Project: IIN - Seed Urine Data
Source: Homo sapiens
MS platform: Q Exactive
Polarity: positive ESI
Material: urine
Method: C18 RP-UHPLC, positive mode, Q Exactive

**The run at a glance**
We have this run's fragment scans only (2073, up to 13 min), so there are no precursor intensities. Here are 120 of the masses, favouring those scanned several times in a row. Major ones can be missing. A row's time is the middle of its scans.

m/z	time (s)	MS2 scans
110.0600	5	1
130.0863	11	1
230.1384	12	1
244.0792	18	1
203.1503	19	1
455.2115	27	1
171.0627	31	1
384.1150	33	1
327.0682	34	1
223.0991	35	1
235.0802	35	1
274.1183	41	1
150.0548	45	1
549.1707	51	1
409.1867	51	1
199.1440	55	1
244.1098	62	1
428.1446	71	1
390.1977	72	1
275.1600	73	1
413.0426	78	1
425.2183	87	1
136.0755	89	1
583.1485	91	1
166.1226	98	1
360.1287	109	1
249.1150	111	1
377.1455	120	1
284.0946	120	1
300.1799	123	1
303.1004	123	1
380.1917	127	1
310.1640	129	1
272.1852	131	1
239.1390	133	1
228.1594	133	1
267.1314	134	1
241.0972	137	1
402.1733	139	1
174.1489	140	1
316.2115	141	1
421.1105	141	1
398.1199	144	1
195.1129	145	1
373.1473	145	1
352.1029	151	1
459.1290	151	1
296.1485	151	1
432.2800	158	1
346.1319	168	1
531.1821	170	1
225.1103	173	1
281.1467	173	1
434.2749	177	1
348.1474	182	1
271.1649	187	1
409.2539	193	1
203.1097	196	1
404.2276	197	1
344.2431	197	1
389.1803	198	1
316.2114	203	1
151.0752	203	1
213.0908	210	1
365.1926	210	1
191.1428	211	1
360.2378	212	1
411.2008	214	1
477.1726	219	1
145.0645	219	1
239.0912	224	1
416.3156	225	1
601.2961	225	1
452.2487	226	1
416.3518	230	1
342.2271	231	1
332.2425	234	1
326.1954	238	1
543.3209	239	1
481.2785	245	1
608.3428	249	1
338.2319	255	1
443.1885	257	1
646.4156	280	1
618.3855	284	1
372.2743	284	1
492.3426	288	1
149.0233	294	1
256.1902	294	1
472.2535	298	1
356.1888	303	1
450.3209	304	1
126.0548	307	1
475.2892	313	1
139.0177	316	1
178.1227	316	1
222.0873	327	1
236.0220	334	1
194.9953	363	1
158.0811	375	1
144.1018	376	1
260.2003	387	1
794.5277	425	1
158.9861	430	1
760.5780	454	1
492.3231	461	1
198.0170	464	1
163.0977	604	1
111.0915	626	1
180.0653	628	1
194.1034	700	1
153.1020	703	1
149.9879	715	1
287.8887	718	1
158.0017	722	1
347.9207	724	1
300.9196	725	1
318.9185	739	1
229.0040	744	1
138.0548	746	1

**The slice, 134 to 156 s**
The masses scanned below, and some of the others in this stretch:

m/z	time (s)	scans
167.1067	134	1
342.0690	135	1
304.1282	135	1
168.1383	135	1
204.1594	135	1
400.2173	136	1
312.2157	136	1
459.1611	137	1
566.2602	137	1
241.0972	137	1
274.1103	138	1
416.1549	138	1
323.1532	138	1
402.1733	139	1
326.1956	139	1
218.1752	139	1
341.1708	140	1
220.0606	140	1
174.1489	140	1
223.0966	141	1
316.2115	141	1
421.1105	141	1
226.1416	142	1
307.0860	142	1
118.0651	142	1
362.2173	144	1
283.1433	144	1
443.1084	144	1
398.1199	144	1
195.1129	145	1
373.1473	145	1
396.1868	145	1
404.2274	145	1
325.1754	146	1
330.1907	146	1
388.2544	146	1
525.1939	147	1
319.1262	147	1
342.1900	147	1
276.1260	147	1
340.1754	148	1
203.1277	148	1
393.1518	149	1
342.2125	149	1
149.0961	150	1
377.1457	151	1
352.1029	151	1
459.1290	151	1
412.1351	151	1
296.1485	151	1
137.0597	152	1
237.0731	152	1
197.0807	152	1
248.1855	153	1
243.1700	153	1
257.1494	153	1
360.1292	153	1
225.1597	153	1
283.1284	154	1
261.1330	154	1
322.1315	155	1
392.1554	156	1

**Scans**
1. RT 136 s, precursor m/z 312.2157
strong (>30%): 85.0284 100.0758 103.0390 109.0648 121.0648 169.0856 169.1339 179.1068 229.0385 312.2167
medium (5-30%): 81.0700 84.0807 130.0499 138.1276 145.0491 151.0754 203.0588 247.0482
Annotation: Ion formula probably C17H30NO4+. Confidence 0.53.
Annotated peaks: m/z 81.0700 C6H9+; m/z 84.0807 C5H10N+; m/z 85.0284 C4H5O2+; m/z 100.0758 C5H10NO+; m/z 103.0390 C4H7O3+; m/z 109.0648 C7H9O+; m/z 121.0648 C8H9O+; m/z 130.0499 C5H8NO3+; m/z 138.1276 C9H16N+; m/z 145.0491 C6H9O4+; m/z 151.0754 C9H11O2+; m/z 169.0856 C9H13O3+; m/z 179.1068 C11H15O2+; m/z 312.2167 precursor

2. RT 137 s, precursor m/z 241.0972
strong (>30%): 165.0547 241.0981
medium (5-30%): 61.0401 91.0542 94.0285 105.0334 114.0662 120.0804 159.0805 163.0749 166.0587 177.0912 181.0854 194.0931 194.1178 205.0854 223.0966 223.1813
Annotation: Low-mass fragments fit 120.0804 C8H10N+, 94.0285 C5H4NO+, 91.0542 C7H7+. Often a marker: 91.0542 (benzyl or tropylium); isomers are possible. Formula: undetermined. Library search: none.

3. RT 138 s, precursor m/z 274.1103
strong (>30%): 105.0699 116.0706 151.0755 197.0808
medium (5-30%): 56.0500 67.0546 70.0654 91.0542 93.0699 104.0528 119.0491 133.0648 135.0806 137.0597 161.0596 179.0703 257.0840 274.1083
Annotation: Ion formula probably C12H20NO4S+. Confidence 0.73.
Annotated peaks: m/z 56.0500 C3H6N+; m/z 67.0546 C5H7+; m/z 70.0654 C4H8N+; m/z 91.0542 C7H7+; m/z 93.0699 C7H9+; m/z 104.0528 C4H10NS+; m/z 105.0699 C8H9+; m/z 116.0706 C5H10NO2+; m/z 119.0491 C8H7O+; m/z 133.0648 C9H9O+; m/z 135.0806 C9H11O+; m/z 137.0597 C8H9O2+; m/z 151.0755 C9H11O2+; m/z 161.0596 C10H9O2+; m/z 179.0703 C10H11O3+; m/z 197.0808 C10H13O4+; m/z 257.0840 C12H17O4S+; m/z 274.1083 precursor

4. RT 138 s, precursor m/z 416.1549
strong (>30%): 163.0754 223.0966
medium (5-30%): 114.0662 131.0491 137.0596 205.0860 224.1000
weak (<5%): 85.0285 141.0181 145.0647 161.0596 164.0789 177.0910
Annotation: C18H26NO10+; most likely C18H22O10 as [M+NH4]+. No structure assigned. Confidence 0.99. Likely class: Organooxygen compounds.
Annotated peaks: m/z 131.0491 C9H7O+; m/z 137.0596 C8H9O2+; m/z 163.0754 C10H11O2+; m/z 177.0910 C11H13O2+; m/z 205.0860 C12H13O3+; m/z 223.0966 C12H15O4+
Structure candidates for C18H22O10 [M+NH4]+, most likely first: 25% COc1cc(CC2CCC(=O)O2)ccc1OC1OC(C(=O)O)C(O)C(O)C1O; 7% COc1ccc(CC2CCC(=O)O2)cc1OC1OC(C(=O)O)C(O)C(O)C1O; 68% other

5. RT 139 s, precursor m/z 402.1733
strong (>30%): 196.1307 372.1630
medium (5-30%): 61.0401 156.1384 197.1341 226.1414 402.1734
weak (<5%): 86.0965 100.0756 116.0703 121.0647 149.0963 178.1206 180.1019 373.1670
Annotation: Precursor loses CH2O to 372.1630, C6H8O6 to 226.1414. Low-mass fragments fit 156.1384 C9H18NO+. Formula: undetermined. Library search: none.

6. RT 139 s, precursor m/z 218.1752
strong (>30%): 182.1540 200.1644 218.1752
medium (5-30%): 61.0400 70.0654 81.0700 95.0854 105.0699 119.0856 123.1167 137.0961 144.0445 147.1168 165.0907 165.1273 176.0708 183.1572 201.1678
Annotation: C11H24NO3+; most likely C11H23NO3 as [M+H]+. No structure assigned. Confidence 0.84.
Annotated peaks: m/z 70.0654 C4H8N+; m/z 81.0700 C6H9+; m/z 95.0854 C7H11+; m/z 105.0699 C8H9+; m/z 119.0856 C9H11+; m/z 123.1167 C9H15+; m/z 137.0961 C9H13O+; m/z 147.1168 C11H15+; m/z 165.1273 C11H17O+; m/z 182.1540 C11H20NO+; m/z 200.1644 C11H22NO2+; m/z 218.1752 precursor
Structure candidates for C11H23NO3 [M+H]+, most likely first: 15% 11-amino-10-hydroxyundecanoic acid, NCC(O)CCCCCCCCC(=O)O; 7% 11-amino-6-hydroxyundecanoic acid, NCCCCCC(O)CCCCC(=O)O; 78% other

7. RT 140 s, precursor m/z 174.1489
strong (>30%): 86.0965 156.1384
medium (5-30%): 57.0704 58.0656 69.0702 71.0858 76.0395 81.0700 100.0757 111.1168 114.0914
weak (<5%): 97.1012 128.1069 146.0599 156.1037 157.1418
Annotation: C9H20NO2+; most likely C9H19NO2 as [M+H]+. No structure assigned. Confidence 0.85.
Annotated peaks: m/z 57.0704 C4H9+; m/z 58.0656 C3H8N+; m/z 69.0702 C5H9+; m/z 71.0858 C5H11+; m/z 76.0395 C2H6NO2+; m/z 81.0700 C6H9+; m/z 86.0965 C5H12N+; m/z 97.1012 C7H13+; m/z 100.0757 C5H10NO+; m/z 111.1168 C8H15+; m/z 114.0914 C6H12NO+; m/z 156.1384 C9H18NO+

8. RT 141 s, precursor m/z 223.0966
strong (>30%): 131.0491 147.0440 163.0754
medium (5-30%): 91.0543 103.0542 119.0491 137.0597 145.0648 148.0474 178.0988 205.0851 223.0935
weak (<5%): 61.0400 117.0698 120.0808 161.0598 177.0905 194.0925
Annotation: Composition C12H15O4+; not identified further. Confidence 1.00.
Annotated peaks: m/z 91.0543 C7H7+; m/z 103.0542 C8H7+; m/z 117.0698 C9H9+; m/z 119.0491 C8H7O+; m/z 131.0491 C9H7O+; m/z 137.0597 C8H9O2+; m/z 145.0648 C10H9O+; m/z 147.0440 C9H7O2+; m/z 161.0598 C10H9O2+; m/z 163.0754 C10H11O2+; m/z 205.0851 C12H13O3+

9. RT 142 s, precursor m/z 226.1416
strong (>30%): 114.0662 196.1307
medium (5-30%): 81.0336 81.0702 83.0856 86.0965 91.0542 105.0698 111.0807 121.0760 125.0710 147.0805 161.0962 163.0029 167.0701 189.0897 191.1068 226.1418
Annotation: Precursor loses CH2O to 196.1307. Low-mass fragments fit 86.0965 C5H12N+, 83.0856 C6H11+. Often a marker: 86.0965 (leucine or isoleucine immonium); isomers are possible. Formula: undetermined. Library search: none.

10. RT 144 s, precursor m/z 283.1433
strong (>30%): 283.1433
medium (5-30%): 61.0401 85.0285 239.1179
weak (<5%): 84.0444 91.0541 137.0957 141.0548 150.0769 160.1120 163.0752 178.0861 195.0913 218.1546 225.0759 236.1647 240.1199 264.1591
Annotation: Ion formula probably C17H19N2O2+. Confidence 0.61.
Annotated peaks: m/z 84.0444 C4H6NO+; m/z 85.0285 C4H5O2+; m/z 91.0541 C7H7+; m/z 137.0957 C9H13O+; m/z 160.1120 C11H14N+; m/z 163.0752 C10H11O2+; m/z 178.0861 C10H12NO2+; m/z 195.0913 C13H11N2+; m/z 239.1179 C15H15N2O+; m/z 283.1433 precursor

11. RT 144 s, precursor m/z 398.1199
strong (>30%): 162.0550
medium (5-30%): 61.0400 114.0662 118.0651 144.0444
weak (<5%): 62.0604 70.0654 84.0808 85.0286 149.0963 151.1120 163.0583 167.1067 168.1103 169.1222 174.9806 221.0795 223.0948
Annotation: Low-mass fragments fit 118.0651 C8H8N+, 114.0662 C4H8N3O+. Candidate ion formulas, none certain: C16H20N3O9+, score 0.35; C17H24N3O4S2+, score 0.11. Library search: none.

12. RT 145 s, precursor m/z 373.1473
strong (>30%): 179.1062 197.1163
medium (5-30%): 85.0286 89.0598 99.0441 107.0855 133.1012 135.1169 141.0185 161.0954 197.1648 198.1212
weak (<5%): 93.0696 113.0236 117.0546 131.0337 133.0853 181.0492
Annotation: C17H25O9+; most likely C17H24O9 as [M+H]+. No structure assigned. Confidence 0.97.
Annotated peaks: m/z 85.0286 C4H5O2+; m/z 89.0598 C4H9O2+; m/z 99.0441 C5H7O2+; m/z 107.0855 C8H11+; m/z 133.1012 C10H13+; m/z 135.1169 C10H15+; m/z 141.0185 C6H5O4+; m/z 161.0954 C11H13O+; m/z 179.1062 C11H15O2+; m/z 197.1163 C11H17O3+
Structure candidates for C17H24O9 [M+H]+, most likely first: 18% CC1(C)CC(OC2OC(C(=O)O)C(O)C(O)C2O)CC2(C)OC(=O)C=C12 (in silico); 82% other

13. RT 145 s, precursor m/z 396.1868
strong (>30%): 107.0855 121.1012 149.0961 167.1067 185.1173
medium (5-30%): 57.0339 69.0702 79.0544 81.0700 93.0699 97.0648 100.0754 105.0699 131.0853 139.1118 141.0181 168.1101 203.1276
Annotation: C16H30NO10+; most likely C16H26O10 as [M+NH4]+. No structure assigned. Confidence 0.99.
Annotated peaks: m/z 57.0339 C3H5O+; m/z 69.0702 C5H9+; m/z 79.0544 C6H7+; m/z 81.0700 C6H9+; m/z 93.0699 C7H9+; m/z 97.0648 C6H9O+; m/z 105.0699 C8H9+; m/z 107.0855 C8H11+; m/z 121.1012 C9H13+; m/z 131.0853 C10H11+; m/z 139.1118 C9H15O+; m/z 141.0181 C6H5O4+; m/z 149.0961 C10H13O+; m/z 167.1067 C10H15O2+; m/z 185.1173 C10H17O3+; m/z 203.1276 C10H19O4+

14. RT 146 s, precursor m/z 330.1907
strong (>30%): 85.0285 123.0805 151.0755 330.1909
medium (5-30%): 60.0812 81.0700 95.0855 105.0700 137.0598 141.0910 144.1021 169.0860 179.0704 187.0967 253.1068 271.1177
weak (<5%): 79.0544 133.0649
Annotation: [M+H]+ of CAR 9:2;O2, C16H27NO6 (rule-based lipid annotation).
Annotated peaks: m/z 60.0812 C3H10N+; m/z 79.0544 C6H7+; m/z 81.0700 C6H9+; m/z 85.0285 C4H5O2+; m/z 95.0855 C7H11+; m/z 105.0700 C8H9+; m/z 123.0805 C8H11O+; m/z 133.0649 C9H9O+; m/z 137.0598 C8H9O2+; m/z 141.0910 C8H13O2+; m/z 144.1021 C7H14NO2+; m/z 151.0755 C9H11O2+; m/z 169.0860 C9H13O3+; m/z 179.0704 C10H11O3+; m/z 187.0967 C9H15O4+; m/z 253.1068 C13H17O5+; m/z 271.1177 C13H19O6+; m/z 330.1909 precursor

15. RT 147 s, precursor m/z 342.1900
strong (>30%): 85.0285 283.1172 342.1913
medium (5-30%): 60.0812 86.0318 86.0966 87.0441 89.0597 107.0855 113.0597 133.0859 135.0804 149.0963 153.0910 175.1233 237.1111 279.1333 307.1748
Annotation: Lipid: CAR 10:3;O2 (C17H27NO6, [M+H]+). The places of the oxygens and of any double bond are not determined.
Annotated peaks: m/z 60.0812 C3H10N+; m/z 85.0285 C4H5O2+; m/z 86.0966 C5H12N+; m/z 87.0441 C4H7O2+; m/z 89.0597 C4H9O2+; m/z 107.0855 C8H11+; m/z 113.0597 C6H9O2+; m/z 133.0859 C6H13O3+; m/z 135.0804 C9H11O+; m/z 149.0963 C10H13O+; m/z 153.0910 C9H13O2+; m/z 237.1111 C13H17O4+; m/z 283.1172 C14H19O6+; m/z 342.1913 precursor

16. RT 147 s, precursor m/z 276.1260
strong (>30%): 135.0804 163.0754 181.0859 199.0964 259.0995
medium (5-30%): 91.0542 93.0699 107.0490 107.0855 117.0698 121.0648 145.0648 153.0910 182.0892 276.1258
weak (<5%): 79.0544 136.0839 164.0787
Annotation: C12H22NO4S+; most likely C12H18O4S as [M+NH4]+. No structure assigned. Confidence 0.93.
Annotated peaks: m/z 79.0544 C6H7+; m/z 91.0542 C7H7+; m/z 93.0699 C7H9+; m/z 107.0490 C7H7O+; m/z 107.0855 C8H11+; m/z 117.0698 C9H9+; m/z 121.0648 C8H9O+; m/z 135.0804 C9H11O+; m/z 145.0648 C10H9O+; m/z 153.0910 C9H13O2+; m/z 163.0754 C10H11O2+; m/z 181.0859 C10H13O3+; m/z 199.0964 C10H15O4+; m/z 259.0995 C12H19O4S+; m/z 276.1258 precursor

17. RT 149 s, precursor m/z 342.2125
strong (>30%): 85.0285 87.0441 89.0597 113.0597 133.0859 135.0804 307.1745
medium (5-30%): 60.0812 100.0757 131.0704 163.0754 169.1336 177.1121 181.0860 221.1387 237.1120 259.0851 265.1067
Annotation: C14H32NO8+; most likely C14H28O8 as [M+NH4]+. No structure assigned. Confidence 0.98.
Annotated peaks: m/z 85.0285 C4H5O2+; m/z 87.0441 C4H7O2+; m/z 89.0597 C4H9O2+; m/z 113.0597 C6H9O2+; m/z 131.0704 C6H11O3+; m/z 133.0859 C6H13O3+; m/z 135.0804 C9H11O+; m/z 163.0754 C10H11O2+; m/z 177.1121 C8H17O4+; m/z 181.0860 C10H13O3+; m/z 221.1387 C10H21O5+; m/z 307.1745 C14H27O7+

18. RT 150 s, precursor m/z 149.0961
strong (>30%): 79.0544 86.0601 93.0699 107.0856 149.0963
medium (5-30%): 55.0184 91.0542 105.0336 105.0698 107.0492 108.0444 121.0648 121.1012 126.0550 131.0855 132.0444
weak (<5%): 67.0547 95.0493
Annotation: Composition C10H13O+; not identified further. Confidence 1.00.
Annotated peaks: m/z 55.0184 C3H3O+; m/z 67.0547 C5H7+; m/z 79.0544 C6H7+; m/z 91.0542 C7H7+; m/z 93.0699 C7H9+; m/z 95.0493 C6H7O+; m/z 105.0336 C7H5O+; m/z 105.0698 C8H9+; m/z 107.0492 C7H7O+; m/z 107.0856 C8H11+; m/z 121.0648 C8H9O+; m/z 121.1012 C9H13+; m/z 131.0855 C10H11+; m/z 149.0963 precursor

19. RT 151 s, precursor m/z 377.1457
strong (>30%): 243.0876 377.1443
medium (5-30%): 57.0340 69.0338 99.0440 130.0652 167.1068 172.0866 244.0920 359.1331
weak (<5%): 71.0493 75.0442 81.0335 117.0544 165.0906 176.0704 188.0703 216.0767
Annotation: Tentative: Riboflavin (C17H20N4O6, [M+H]+), Cc1cc2nc3c(O)nc(=O)nc-3n(CC(O)C(O)C(O)CO)c2cc1C, or a close isomer.
Annotated peaks: m/z 57.0340 C3H5O+; m/z 69.0338 C4H5O+; m/z 71.0493 C4H7O+; m/z 75.0442 C3H7O2+; m/z 81.0335 C5H5O+; m/z 99.0440 C5H7O2+; m/z 117.0544 C5H9O3+; m/z 172.0866 C10H10N3+; m/z 216.0767 C11H10N3O2+; m/z 243.0876 C12H11N4O2+; m/z 377.1443 precursor

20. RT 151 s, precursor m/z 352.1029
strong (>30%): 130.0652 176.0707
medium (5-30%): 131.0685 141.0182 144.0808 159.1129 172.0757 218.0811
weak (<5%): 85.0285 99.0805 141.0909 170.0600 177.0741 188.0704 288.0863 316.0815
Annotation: C16H18NO8+; most likely C16H17NO8 as [M+H]+. No structure assigned. Confidence 1.00.
Annotated peaks: m/z 85.0285 C4H5O2+; m/z 130.0652 C9H8N+; m/z 141.0182 C6H5O4+; m/z 144.0808 C10H10N+; m/z 172.0757 C11H10NO+; m/z 176.0707 C10H10NO2+; m/z 218.0811 C12H12NO3+
Structure candidates for C16H17NO8 [M+H]+, most likely first: 19% O=C(O)Cc1cn(C2OC(C(=O)O)C(O)C(O)C2O)c2ccccc12 (in silico); 4% Indolylacetylglucuronide, O=C(Cc1c[nH]c2ccccc12)OC1OC(C(=O)O)C(O)C(O)C1O; 77% other

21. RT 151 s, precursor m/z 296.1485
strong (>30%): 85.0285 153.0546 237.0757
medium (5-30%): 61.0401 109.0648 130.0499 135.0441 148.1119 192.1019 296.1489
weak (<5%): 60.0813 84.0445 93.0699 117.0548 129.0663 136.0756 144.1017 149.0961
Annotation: Composition C15H22NO5+; not identified further. Confidence 0.98.
Annotated peaks: m/z 85.0285 C4H5O2+; m/z 109.0648 C7H9O+; m/z 130.0499 C5H8NO3+; m/z 135.0441 C8H7O2+; m/z 136.0756 C8H10NO+; m/z 148.1119 C10H14N+; m/z 153.0546 C8H9O3+; m/z 192.1019 C11H14NO2+; m/z 237.0757 C12H13O5+; m/z 296.1489 precursor
Structure candidates for C15H21NO5 [M+H]+, most likely first: 10% COc1ccc(C(=O)OC(CC(=O)[O-])C[N+](C)(C)C)cc1 (in silico); 6% COc1cccc(C(=O)OC(CC(=O)[O-])C[N+](C)(C)C)c1 (in silico); 84% other

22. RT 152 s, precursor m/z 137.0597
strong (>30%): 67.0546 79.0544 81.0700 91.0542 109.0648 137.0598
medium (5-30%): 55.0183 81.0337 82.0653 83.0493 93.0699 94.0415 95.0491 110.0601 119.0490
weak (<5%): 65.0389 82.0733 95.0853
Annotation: Composition C8H9O2+; not identified further. Confidence 1.00.
Annotated peaks: m/z 55.0183 C3H3O+; m/z 67.0546 C5H7+; m/z 79.0544 C6H7+; m/z 81.0337 C5H5O+; m/z 81.0700 C6H9+; m/z 83.0493 C5H7O+; m/z 91.0542 C7H7+; m/z 93.0699 C7H9+; m/z 95.0491 C6H7O+; m/z 109.0648 C7H9O+; m/z 119.0490 C8H7O+; m/z 137.0598 precursor

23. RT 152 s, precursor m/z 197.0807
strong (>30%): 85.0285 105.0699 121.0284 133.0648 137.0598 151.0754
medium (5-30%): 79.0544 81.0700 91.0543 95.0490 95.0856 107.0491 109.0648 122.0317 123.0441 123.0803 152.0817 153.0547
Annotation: Composition C10H13O4+; not identified further. Confidence 1.00.
Annotated peaks: m/z 79.0544 C6H7+; m/z 81.0700 C6H9+; m/z 85.0285 C4H5O2+; m/z 91.0543 C7H7+; m/z 95.0490 C6H7O+; m/z 95.0856 C7H11+; m/z 105.0699 C8H9+; m/z 107.0491 C7H7O+; m/z 109.0648 C7H9O+; m/z 121.0284 C7H5O2+; m/z 123.0441 C7H7O2+; m/z 123.0803 C8H11O+; m/z 133.0648 C9H9O+; m/z 137.0598 C8H9O2+; m/z 151.0754 C9H11O2+; m/z 153.0547 C8H9O3+

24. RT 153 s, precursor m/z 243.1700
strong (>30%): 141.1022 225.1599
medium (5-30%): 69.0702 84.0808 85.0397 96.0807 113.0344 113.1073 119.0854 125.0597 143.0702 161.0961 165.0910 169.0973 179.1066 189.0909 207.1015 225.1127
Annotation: C12H23N2O3+; most likely C12H22N2O3 as [M+H]+. No structure assigned. Confidence 0.98.
Annotated peaks: m/z 69.0702 C5H9+; m/z 84.0808 C5H10N+; m/z 85.0397 C3H5N2O+; m/z 96.0807 C6H10N+; m/z 113.0344 C4H5N2O2+; m/z 113.1073 C6H13N2+; m/z 119.0854 C9H11+; m/z 125.0597 C7H9O2+; m/z 141.1022 C7H13N2O+; m/z 143.0702 C7H11O3+; m/z 161.0961 C11H13O+; m/z 165.0910 C10H13O2+; m/z 169.0973 C8H13N2O2+; m/z 179.1066 C11H15O2+; m/z 225.1599 C12H21N2O2+

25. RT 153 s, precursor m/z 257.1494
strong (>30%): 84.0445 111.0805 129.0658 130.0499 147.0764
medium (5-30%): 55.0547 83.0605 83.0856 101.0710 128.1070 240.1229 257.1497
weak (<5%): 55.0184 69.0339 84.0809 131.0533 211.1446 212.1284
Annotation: Composition C12H21N2O4+; not identified further. Confidence 1.00.
Annotated peaks: m/z 55.0547 C4H7+; m/z 83.0605 C4H7N2+; m/z 83.0856 C6H11+; m/z 84.0445 C4H6NO+; m/z 101.0710 C4H9N2O+; m/z 111.0805 C7H11O+; m/z 128.1070 C7H14NO+; m/z 129.0658 C5H9N2O2+; m/z 130.0499 C5H8NO3+; m/z 147.0764 C5H11N2O3+; m/z 240.1229 C12H18NO4+; m/z 257.1497 precursor

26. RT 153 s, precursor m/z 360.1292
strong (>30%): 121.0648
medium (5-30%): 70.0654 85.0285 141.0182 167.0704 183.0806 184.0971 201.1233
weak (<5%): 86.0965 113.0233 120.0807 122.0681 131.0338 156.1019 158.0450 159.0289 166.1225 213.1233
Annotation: C15H22NO9+; most likely C15H18O9 as [M+NH4]+. No structure assigned. Confidence 0.96.
Annotated peaks: m/z 85.0285 C4H5O2+; m/z 121.0648 C8H9O+; m/z 131.0338 C5H7O4+; m/z 141.0182 C6H5O4+; m/z 159.0289 C6H7O5+; m/z 167.0704 C9H11O3+; m/z 183.0806 C13H11O+; m/z 184.0971 C9H14NO3+

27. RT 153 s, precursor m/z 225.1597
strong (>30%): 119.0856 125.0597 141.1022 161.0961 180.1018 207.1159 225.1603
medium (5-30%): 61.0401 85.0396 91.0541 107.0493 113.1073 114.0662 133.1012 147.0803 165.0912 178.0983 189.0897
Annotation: Appears at about the same time as scan 24, and the two masses fit one molecule, C12H22N2O3, as [M+H]+ there and [M+H-H2O]+ here. That would make the ion C12H21N2O2+.
Annotated peaks: m/z 85.0396 C3H5N2O+; m/z 91.0541 C7H7+; m/z 107.0493 C7H7O+; m/z 113.1073 C6H13N2+; m/z 119.0856 C9H11+; m/z 125.0597 C7H9O2+; m/z 133.1012 C10H13+; m/z 141.1022 C7H13N2O+; m/z 147.0803 C10H11O+; m/z 161.0961 C11H13O+; m/z 165.0912 C10H13O2+; m/z 178.0983 C11H14O2+•; m/z 180.1018 C10H14NO2+; m/z 225.1603 precursor

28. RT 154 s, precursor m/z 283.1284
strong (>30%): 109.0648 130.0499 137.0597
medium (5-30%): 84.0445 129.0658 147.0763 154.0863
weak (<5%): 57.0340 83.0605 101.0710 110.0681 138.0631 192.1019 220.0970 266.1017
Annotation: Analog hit: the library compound | CC=CC=CC(=O)NC(CCC(N)=O)C(=O)O | [M+H]+ | delta +42.0106 | +C2H2O. So [M+H]+ of C13H18N2O5. The formula is firmer than the structure.
Annotated peaks: m/z 57.0340 C3H5O+; m/z 83.0605 C4H7N2+; m/z 84.0445 C4H6NO+; m/z 101.0710 C4H9N2O+; m/z 109.0648 C7H9O+; m/z 129.0658 C5H9N2O2+; m/z 130.0499 C5H8NO3+; m/z 137.0597 C8H9O2+; m/z 147.0763 C5H11N2O3+; m/z 154.0863 C8H12NO2+; m/z 266.1017 C13H16NO5+

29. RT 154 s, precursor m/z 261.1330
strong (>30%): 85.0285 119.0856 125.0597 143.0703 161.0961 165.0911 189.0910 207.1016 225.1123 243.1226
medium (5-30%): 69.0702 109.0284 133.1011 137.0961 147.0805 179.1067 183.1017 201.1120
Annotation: C12H21O6+; most likely C12H20O6 as [M+H]+. No structure assigned. Confidence 0.98.
Annotated peaks: m/z 69.0702 C5H9+; m/z 85.0285 C4H5O2+; m/z 109.0284 C6H5O2+; m/z 119.0856 C9H11+; m/z 125.0597 C7H9O2+; m/z 133.1011 C10H13+; m/z 137.0961 C9H13O+; m/z 143.0703 C7H11O3+; m/z 147.0805 C10H11O+; m/z 161.0961 C11H13O+; m/z 165.0911 C10H13O2+; m/z 179.1067 C11H15O2+; m/z 183.1017 C10H15O3+; m/z 189.0910 C12H13O2+; m/z 201.1120 C10H17O4+; m/z 207.1016 C12H15O3+; m/z 225.1123 C12H17O4+; m/z 243.1226 C12H19O5+

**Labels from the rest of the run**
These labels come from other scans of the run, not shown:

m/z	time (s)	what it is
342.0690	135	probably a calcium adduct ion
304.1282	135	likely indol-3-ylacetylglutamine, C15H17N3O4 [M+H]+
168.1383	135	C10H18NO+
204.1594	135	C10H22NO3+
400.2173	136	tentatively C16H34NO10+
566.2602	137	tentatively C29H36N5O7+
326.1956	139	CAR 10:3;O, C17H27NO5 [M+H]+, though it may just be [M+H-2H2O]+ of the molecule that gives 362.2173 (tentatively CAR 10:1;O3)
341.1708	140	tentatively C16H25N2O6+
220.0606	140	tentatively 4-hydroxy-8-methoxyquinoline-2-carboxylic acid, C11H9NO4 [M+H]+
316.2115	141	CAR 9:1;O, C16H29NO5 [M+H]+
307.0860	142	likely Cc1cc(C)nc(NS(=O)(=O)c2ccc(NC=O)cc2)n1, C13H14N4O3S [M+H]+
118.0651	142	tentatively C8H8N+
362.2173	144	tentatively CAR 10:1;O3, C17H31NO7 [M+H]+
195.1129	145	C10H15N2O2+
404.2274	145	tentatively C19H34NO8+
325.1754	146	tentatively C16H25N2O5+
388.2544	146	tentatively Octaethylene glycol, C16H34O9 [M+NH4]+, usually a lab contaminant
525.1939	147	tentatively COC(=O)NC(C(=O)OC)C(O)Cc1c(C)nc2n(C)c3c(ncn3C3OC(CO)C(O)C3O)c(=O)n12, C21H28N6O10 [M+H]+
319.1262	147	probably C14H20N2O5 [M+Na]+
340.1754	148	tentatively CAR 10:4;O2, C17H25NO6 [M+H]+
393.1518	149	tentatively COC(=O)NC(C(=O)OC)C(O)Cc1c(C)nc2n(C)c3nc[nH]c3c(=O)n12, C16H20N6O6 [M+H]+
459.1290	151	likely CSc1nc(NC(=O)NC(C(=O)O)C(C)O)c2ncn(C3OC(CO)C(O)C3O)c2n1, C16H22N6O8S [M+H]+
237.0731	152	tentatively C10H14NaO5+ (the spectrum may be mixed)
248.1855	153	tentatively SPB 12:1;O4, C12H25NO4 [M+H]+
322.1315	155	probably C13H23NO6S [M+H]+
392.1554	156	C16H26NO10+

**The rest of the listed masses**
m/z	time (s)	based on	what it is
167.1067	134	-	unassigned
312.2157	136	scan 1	tentatively C17H30NO4+
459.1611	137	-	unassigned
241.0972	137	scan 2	unassigned
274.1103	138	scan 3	tentatively C12H20NO4S+
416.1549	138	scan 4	probably C18H22O10 [M+NH4]+
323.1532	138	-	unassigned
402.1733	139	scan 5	unassigned
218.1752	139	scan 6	probably C11H23NO3 [M+H]+
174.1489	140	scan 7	probably C9H19NO2 [M+H]+
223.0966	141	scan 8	C12H15O4+
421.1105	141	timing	probably [M+Na]+ of the molecule that gives 416.1549 (C18H22O10)
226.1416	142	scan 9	unassigned
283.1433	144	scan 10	tentatively C17H19N2O2+
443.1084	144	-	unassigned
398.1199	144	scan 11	unassigned
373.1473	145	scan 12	probably C17H24O9 [M+H]+
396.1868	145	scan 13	probably C16H26O10 [M+NH4]+
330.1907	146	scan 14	CAR 9:2;O2, C16H27NO6 [M+H]+
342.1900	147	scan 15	CAR 10:3;O2, C17H27NO6 [M+H]+, though it lies in a PEG-type series
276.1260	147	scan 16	probably C12H18O4S [M+NH4]+
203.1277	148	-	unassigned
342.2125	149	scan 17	probably C14H28O8 [M+NH4]+
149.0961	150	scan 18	C10H13O+
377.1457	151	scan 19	tentatively Riboflavin or an isomer, C17H20N4O6 [M+H]+
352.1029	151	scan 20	probably C16H17NO8 [M+H]+
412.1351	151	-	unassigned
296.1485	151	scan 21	C15H22NO5+
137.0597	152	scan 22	C8H9O2+
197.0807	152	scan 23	C10H13O4+
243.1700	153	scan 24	probably C12H22N2O3 [M+H]+
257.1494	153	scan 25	C12H21N2O4+
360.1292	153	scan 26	probably C15H18O9 [M+NH4]+
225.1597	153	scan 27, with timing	probably [M+H-H2O]+ of the molecule that gives 243.1700 (C12H22N2O3)
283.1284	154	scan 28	probably C13H18N2O5 [M+H]+
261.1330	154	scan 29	probably C12H20O6 [M+H]+

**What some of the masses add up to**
- At 138 s, 2 masses probably come from one molecule, C18H22O10: 416.1549 [M+NH4]+ and 421.1105 [M+Na]+.
- At 153 s, 2 masses probably come from one molecule, C12H22N2O3: 243.1700 [M+H]+ and 225.1597 [M+H-H2O]+.